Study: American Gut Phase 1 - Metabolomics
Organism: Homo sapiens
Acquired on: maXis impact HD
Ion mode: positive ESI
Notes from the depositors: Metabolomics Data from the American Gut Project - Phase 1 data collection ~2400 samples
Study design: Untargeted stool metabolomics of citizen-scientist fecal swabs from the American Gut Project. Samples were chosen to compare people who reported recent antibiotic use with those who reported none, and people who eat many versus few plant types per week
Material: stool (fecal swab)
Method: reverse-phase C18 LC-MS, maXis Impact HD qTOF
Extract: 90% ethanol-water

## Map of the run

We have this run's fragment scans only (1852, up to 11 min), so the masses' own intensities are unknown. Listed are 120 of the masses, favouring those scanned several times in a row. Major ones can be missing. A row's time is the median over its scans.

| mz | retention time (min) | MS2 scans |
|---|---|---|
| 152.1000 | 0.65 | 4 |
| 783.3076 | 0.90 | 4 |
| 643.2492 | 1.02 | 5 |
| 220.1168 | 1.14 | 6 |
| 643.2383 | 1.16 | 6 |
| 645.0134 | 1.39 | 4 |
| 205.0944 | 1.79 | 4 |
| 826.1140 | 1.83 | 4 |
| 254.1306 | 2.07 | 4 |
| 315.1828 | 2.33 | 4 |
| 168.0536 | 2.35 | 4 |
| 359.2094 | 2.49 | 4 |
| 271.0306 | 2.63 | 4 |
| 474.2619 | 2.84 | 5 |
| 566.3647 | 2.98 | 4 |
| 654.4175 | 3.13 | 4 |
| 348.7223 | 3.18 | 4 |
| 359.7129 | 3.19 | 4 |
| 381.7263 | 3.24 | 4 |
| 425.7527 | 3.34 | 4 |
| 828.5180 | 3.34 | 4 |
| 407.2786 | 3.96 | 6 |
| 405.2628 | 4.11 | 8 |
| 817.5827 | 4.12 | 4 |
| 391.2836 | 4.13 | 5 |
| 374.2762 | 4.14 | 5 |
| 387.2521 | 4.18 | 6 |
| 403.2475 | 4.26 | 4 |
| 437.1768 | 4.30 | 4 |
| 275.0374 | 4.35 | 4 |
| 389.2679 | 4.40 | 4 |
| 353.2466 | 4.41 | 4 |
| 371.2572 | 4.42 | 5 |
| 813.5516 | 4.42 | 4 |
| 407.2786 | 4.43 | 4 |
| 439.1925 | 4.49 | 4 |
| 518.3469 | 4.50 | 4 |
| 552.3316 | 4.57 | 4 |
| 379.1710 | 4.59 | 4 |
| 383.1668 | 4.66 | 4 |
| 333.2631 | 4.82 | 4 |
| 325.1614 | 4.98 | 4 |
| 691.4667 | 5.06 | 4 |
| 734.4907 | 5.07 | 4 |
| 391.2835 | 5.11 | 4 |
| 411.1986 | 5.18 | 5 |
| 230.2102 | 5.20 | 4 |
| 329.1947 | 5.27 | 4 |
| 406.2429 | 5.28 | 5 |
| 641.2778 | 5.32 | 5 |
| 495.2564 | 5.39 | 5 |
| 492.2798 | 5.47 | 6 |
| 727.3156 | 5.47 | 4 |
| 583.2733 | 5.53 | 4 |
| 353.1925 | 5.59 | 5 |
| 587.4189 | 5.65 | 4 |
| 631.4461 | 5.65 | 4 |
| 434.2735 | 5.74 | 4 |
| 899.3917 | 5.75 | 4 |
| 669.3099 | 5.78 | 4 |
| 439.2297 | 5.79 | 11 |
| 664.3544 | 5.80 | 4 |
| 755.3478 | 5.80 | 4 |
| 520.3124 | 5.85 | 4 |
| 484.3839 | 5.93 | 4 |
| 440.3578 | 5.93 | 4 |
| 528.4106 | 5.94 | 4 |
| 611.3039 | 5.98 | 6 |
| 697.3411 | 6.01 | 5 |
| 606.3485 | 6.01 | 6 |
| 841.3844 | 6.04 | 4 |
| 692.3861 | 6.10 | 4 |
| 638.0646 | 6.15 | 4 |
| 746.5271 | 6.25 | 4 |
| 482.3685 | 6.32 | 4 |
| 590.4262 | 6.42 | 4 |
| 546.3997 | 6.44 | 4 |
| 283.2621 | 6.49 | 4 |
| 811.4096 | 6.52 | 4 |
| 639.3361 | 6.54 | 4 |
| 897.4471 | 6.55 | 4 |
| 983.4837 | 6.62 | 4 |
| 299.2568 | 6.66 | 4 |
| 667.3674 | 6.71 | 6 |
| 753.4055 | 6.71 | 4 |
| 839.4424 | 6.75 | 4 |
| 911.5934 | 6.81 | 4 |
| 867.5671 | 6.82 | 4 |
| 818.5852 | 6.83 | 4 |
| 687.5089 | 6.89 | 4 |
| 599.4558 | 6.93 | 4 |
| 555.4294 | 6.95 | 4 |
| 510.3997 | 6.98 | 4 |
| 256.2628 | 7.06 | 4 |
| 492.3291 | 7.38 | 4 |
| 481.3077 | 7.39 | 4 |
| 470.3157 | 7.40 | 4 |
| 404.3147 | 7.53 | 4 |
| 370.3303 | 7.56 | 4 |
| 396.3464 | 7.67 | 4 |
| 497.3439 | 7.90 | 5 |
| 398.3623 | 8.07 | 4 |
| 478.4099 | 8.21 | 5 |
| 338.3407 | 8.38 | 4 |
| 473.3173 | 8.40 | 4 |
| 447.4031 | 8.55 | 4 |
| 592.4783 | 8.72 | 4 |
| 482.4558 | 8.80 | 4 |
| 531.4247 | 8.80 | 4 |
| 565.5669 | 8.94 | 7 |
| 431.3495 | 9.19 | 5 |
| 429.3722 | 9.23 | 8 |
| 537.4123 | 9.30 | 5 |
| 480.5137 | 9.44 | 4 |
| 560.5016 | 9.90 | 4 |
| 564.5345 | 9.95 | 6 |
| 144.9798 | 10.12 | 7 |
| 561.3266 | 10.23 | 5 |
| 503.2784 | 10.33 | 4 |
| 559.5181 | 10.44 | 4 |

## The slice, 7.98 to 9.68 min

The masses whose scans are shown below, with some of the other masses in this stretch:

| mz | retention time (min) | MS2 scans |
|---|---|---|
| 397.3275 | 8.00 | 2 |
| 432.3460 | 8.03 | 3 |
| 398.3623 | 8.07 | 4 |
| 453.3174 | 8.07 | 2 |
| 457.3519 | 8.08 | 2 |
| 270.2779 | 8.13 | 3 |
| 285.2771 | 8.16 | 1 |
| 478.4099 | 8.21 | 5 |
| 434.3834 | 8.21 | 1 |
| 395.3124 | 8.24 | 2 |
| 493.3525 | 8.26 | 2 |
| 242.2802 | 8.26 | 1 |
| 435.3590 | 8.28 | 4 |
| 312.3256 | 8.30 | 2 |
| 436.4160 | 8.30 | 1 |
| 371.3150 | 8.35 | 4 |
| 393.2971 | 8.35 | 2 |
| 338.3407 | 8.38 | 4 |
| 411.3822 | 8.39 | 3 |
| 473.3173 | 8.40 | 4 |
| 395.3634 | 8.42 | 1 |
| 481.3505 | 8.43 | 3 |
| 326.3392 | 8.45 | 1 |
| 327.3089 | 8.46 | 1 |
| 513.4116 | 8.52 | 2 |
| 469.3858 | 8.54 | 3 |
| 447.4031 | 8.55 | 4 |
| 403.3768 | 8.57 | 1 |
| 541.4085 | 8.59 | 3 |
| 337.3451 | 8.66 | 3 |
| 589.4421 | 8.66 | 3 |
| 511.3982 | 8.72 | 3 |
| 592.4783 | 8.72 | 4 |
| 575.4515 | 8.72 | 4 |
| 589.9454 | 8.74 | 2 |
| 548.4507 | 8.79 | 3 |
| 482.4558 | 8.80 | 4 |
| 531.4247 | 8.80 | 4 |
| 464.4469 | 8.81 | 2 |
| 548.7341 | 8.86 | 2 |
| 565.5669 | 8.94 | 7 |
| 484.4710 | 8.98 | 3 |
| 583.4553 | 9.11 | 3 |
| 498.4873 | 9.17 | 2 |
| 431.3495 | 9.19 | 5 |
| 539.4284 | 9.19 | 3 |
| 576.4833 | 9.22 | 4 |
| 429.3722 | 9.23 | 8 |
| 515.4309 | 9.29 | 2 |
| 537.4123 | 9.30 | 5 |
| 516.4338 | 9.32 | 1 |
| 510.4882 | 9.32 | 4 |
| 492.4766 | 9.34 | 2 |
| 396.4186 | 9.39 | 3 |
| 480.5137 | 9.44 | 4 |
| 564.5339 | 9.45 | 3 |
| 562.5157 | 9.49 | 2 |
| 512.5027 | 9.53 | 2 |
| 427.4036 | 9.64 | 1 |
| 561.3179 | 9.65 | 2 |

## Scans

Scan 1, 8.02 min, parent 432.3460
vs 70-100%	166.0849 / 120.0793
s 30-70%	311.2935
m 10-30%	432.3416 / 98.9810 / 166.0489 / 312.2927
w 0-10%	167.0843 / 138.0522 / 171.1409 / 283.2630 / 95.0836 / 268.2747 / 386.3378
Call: [M+H]+ of C27H45NO3; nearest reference CCCCCCCCCCCCCCCCCC(=O)NC(Cc1ccccc1)C(=O)O, or a close isomer. Chain isomers are possible.
Peak formulas, by exact mass: 95.0836 C7H11+ | 120.0793 C8H10N+ | 166.0489 C8H8NO3+ | 166.0849 C9H12NO2+ | 432.3416 precursor

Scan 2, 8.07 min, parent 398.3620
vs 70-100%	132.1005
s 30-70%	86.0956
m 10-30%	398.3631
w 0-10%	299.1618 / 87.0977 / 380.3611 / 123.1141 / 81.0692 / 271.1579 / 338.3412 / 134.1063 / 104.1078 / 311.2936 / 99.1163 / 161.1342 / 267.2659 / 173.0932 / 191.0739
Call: Likely formula C24H47NO3 ([M+H]+, ion C24H48NO3+). Likely class: Carboxylic acids and derivatives.
Peak formulas, by exact mass: 81.0692 C6H9+ | 86.0956 C5H12N+ | 132.1005 C6H14NO2+ | 311.2936 C20H39O2+ (loss of C4H9NO) | 338.3412 C22H44NO+ (loss of C2H4O2) | 398.3631 precursor
Candidates for C24H47NO3 [M+H]+, with the chance of each: 4-methyl-2-(octadecanoylamino)pentanoic acid, CCCCCCCCCCCCCCCCCC(=O)NC(CC(C)C)C(=O)O: 35% | 3-methyl-2-(octadecanoylamino)pentanoic acid, CCCCCCCCCCCCCCCCCC(=O)NC(C(=O)O)C(C)CC: 5% | none of these: 60%

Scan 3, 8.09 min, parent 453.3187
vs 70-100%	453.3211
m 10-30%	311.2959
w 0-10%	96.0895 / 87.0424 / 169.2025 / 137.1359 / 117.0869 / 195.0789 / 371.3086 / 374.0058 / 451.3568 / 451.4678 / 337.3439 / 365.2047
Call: Ion formula probably C26H45O6+. A better scan would help confirm this.

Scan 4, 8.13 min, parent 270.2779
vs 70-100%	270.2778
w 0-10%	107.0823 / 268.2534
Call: Ion formula probably C17H36NO+. A better scan would help confirm this.

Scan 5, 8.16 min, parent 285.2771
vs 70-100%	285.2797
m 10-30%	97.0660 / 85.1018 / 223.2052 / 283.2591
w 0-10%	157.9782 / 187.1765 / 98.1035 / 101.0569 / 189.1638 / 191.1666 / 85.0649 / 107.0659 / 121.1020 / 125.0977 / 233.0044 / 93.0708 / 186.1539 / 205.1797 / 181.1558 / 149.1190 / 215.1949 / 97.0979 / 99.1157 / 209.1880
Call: Low-mass fragments fit 99.1157 C7H15+, 85.0649 C5H9O+. Formula: undetermined. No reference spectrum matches.

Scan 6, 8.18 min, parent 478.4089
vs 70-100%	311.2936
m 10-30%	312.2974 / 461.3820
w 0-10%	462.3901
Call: The ion is C26H56NO6+. Much of the strong signal is not assigned to this ion.

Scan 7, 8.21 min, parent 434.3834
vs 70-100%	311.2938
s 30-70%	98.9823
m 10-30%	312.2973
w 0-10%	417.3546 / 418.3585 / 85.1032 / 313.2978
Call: The ion is C24H52NO5+. Much of the strong signal is not assigned to this ion.

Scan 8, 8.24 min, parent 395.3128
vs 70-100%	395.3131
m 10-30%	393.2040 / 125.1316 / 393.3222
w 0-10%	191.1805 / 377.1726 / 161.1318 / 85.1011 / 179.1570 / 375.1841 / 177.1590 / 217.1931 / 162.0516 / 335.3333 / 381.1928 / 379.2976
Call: Ion formula probably C24H43O4+. A better scan would help confirm this.

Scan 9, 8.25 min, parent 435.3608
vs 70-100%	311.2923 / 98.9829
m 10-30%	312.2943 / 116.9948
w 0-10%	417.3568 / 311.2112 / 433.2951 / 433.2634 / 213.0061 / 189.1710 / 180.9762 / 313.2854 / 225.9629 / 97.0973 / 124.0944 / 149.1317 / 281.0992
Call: Ion formula probably C24H52O4P+.

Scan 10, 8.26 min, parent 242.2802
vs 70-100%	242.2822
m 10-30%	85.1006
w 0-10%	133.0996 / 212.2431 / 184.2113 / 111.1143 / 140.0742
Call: Formula: undetermined. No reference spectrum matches.

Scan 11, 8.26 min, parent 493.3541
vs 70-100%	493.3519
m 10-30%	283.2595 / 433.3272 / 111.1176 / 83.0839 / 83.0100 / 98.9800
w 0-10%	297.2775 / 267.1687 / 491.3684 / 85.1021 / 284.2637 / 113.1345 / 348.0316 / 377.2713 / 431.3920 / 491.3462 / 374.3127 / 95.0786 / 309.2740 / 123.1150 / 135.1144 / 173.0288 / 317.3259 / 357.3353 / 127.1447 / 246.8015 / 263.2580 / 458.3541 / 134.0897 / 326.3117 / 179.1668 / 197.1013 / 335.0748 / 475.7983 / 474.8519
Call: [M+H]+ of C26H52O6S; probably 2-ethylhexyl 10-sulfooxyoctadecanoate, CCCCCCCCC(CCCCCCCCC(=O)OCC(CC)CCCC)OS(=O)(=O)O or a near isomer.

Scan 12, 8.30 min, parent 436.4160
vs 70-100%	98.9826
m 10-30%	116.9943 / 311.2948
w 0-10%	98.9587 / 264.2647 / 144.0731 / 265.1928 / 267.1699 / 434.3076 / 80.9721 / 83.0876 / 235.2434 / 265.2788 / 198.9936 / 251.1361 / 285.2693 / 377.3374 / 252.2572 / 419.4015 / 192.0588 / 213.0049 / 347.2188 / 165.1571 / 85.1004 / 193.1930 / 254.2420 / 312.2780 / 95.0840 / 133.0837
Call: Ion formula probably C28H54NO2+. A better scan would help confirm this. Much of the strong signal is not assigned to this ion.

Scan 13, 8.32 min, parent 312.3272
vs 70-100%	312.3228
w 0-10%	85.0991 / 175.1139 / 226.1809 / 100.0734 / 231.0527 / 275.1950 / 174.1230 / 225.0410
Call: Ion formula probably C20H42NO+. A better scan would help confirm this.

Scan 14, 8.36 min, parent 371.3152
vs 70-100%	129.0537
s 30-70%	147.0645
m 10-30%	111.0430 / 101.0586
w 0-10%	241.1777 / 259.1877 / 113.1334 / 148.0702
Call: Di(2-ethylhexyl) adipate, C22H42O4, [M+H]+, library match (level 2). SMILES CCCCC(CC)COC(=O)CCCCC(=O)OCC(CC)CCCC.
Peak formulas, by exact mass: 101.0586 C5H9O2+ | 111.0430 C6H7O2+ | 129.0537 C6H9O3+ | 147.0645 C6H11O4+ | 241.1777 C14H25O3+ (piece *C(=O)CCCCC(=O)OCC(CC)CCCC) | 259.1877 C14H27O4+ (piece *OC(=O)CCCCC(=O)OCC(CC)CCCC)

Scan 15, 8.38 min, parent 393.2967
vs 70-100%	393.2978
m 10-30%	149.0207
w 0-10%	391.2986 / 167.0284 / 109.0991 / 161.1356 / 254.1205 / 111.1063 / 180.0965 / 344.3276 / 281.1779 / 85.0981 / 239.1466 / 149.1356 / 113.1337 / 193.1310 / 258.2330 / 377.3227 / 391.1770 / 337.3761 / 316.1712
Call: Elutes with scan 14, and the two masses fit one molecule, C22H42O4, as [M+H]+ there and [M+Na]+ here. Without that clue: Ion formula probably C24H41O4+. A better scan would help confirm this.

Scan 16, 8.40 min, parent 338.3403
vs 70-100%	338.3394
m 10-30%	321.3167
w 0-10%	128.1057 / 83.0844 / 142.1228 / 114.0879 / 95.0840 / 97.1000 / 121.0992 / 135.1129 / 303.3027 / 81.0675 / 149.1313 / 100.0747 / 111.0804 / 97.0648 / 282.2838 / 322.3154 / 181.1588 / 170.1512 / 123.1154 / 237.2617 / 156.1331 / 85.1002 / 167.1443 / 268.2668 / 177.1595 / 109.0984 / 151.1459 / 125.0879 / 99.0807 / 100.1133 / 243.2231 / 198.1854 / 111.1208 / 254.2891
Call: The ion is C22H44NO+.

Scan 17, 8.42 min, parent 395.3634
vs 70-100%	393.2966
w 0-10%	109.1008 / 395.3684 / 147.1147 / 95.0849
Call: Ion formula probably C29H47+. A better scan would help confirm this. Much of the strong signal is not assigned to this ion.

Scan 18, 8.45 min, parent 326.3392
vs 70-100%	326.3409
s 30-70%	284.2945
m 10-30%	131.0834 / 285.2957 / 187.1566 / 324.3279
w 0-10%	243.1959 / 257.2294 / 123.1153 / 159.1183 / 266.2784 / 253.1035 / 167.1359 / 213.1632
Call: Ion formula probably C21H44NO+. A better scan would help confirm this.

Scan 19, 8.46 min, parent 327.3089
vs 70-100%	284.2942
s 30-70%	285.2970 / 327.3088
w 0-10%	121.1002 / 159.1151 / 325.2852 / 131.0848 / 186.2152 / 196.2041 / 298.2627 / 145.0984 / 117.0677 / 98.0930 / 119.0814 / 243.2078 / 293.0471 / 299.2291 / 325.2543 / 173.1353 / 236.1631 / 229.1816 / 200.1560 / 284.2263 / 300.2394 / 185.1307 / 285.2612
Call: Low-mass fragments fit 121.1002 C9H13+. Formula: undetermined. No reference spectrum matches.

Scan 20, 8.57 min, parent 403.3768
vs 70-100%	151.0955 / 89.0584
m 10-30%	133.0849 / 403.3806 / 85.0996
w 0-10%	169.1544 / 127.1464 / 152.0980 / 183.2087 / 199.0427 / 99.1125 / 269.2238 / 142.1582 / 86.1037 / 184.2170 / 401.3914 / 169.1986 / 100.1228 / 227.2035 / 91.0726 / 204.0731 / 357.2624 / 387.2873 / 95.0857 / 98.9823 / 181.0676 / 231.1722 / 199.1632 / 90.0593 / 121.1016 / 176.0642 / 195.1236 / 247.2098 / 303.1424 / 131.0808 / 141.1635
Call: Likely formula C24H50O4 ([M+H]+, ion C24H51O4+).
Peak formulas, by exact mass: 85.0996 C6H13+ | 95.0857 C7H11+ | 127.1464 C9H19+ | 151.0955 C6H15O4+ | 183.2087 C13H27+
Candidates for C24H50O4 [M+H]+, with the chance of each: 2-[2-(2-octadecoxyethoxy)ethoxy]ethanol, CCCCCCCCCCCCCCCCCCOCCOCCOCCO: 47% | none of these: 53%

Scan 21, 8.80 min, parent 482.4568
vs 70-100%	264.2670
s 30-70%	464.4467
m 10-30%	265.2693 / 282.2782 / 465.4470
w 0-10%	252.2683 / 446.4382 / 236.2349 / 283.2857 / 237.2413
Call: [M+H]+ of Cer 18:1;O2/12:0, C30H59NO3 (rule-based lipid annotation).
Peak formulas, by exact mass: 236.2349 C16H30N+ | 252.2683 C17H34N+ | 264.2670 C18H34N+ | 282.2782 C18H36NO+

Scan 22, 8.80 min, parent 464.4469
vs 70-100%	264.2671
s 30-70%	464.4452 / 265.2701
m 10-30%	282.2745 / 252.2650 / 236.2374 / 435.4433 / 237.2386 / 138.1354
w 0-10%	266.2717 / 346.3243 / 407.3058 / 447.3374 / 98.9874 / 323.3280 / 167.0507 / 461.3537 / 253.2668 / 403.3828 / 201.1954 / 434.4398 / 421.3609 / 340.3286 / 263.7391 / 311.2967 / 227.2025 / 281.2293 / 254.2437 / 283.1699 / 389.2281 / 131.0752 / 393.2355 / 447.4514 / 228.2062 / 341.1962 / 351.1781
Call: Elutes with scan 21, and together they fit one molecule, C30H59NO3, as [M+H]+ there and [M+H-H2O]+ here. The ion is then C30H58NO2+.
Peak formulas, by exact mass: 252.2650 C17H34N+ | 264.2671 C18H34N+ | 323.3280 C22H43O+ | 464.4452 precursor

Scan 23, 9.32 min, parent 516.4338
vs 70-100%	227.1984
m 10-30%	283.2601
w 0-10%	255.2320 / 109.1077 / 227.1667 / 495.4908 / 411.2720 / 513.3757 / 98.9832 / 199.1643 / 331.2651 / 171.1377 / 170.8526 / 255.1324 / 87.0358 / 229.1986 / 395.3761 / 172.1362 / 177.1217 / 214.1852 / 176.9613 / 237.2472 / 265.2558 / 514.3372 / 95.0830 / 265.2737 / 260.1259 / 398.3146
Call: Ion formula probably C30H59O6+. The selected precursor is its M+1 isotope peak.

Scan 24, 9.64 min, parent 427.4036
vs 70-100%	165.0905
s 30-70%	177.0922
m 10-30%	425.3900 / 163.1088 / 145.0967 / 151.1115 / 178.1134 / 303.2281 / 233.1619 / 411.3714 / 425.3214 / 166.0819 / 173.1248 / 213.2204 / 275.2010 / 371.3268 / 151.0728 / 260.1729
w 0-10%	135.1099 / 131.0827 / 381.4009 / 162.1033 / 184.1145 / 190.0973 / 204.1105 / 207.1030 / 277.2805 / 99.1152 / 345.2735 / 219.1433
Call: Low-mass fragments fit 151.1115 C10H15O+, 99.1152 C7H15+. Formula: undetermined. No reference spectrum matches.

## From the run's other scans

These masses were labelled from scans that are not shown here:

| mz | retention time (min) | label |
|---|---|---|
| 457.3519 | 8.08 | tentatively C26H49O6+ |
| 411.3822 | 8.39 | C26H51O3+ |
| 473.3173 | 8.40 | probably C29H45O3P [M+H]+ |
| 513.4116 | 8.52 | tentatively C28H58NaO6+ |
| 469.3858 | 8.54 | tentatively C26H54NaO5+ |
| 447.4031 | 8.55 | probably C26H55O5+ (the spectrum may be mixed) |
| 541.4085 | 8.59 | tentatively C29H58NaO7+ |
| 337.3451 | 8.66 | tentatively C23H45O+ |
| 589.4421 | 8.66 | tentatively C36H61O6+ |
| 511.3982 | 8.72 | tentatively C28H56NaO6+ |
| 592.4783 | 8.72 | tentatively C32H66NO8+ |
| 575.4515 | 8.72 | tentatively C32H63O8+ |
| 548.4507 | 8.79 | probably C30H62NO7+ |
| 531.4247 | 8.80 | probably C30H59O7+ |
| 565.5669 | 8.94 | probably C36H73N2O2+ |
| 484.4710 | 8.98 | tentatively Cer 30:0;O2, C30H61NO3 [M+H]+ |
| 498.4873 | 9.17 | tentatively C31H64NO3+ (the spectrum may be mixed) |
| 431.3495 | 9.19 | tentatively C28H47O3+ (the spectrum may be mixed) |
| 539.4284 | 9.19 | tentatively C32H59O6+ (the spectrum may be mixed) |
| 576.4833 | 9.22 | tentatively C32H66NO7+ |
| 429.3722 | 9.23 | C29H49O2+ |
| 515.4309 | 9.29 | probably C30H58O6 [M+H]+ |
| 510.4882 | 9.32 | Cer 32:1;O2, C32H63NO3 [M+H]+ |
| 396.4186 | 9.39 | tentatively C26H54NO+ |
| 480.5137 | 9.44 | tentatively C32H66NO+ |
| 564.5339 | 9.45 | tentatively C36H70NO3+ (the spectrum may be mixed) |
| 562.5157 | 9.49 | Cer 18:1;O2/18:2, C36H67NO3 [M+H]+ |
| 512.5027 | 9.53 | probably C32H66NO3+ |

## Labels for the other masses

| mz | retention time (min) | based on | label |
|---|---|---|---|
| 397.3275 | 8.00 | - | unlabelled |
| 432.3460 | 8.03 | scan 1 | tentatively CCCCCCCCCCCCCCCCCC(=O)NC(Cc1ccccc1)C(=O)O or an isomer, C27H45NO3 [M+H]+ |
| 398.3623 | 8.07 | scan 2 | probably C24H47NO3 [M+H]+ |
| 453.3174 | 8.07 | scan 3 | tentatively C26H45O6+ |
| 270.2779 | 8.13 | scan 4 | tentatively C17H36NO+ |
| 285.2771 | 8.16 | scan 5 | unlabelled |
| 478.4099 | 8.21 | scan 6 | probably C26H56NO6+ (the spectrum may be mixed) |
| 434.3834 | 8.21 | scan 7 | probably C24H52NO5+ (the spectrum may be mixed) |
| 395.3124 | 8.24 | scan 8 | tentatively C24H43O4+ |
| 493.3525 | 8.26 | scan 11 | likely 2-ethylhexyl 10-sulfooxyoctadecanoate or an isomer, C26H52O6S [M+H]+ |
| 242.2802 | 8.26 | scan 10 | unlabelled |
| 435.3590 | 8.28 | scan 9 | tentatively C24H52O4P+ |
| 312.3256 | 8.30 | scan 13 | tentatively C20H42NO+ |
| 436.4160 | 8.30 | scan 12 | tentatively C28H54NO2+ (the spectrum may be mixed) |
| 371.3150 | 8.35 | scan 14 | putatively Di(2-ethylhexyl) adipate, C22H42O4 [M+H]+, usually a lab contaminant |
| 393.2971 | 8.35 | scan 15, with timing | tentatively C24H41O4+, though it may just be [M+Na]+ of the molecule that gives 371.3150 (putatively Di(2-ethylhexyl) adipate), usually a lab contaminant |
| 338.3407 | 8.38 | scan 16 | probably C22H44NO+ |
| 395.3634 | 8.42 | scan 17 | tentatively C29H47+ (the spectrum may be mixed) |
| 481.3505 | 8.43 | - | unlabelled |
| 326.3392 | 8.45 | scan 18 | tentatively C21H44NO+ |
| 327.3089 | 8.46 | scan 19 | unlabelled |
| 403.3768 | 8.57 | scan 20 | probably C24H50O4 [M+H]+ |
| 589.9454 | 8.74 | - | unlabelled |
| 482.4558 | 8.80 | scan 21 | Cer 18:1;O2/12:0, C30H59NO3 [M+H]+ |
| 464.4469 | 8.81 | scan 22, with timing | probably [M+H-H2O]+ of the molecule that gives 482.4558 (Cer 18:1;O2/12:0) |
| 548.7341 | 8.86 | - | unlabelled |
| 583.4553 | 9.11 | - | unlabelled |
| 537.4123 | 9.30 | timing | probably [M+Na]+ of the molecule that gives 515.4309 (C30H58O6) |
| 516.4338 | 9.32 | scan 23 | perhaps an isotope peak of C30H59O6+ |
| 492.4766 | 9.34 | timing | probably [M+H-H2O]+ of the molecule that gives 510.4882 (Cer 32:1;O2) |
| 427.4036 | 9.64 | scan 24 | unlabelled |
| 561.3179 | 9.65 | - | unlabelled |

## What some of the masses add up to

- At 8.80 min, 2 masses probably come from one molecule, Cer 18:1;O2/12:0 (C30H59NO3): 482.4558 [M+H]+ and 464.4469 [M+H-H2O]+.
- At 9.29 min, 2 masses probably come from one molecule, C30H58O6: 515.4309 [M+H]+ and 537.4123 [M+Na]+.
- At 9.32 min, 2 masses probably come from one molecule, Cer 32:1;O2 (C32H63NO3): 510.4882 [M+H]+ and 492.4766 [M+H-H2O]+.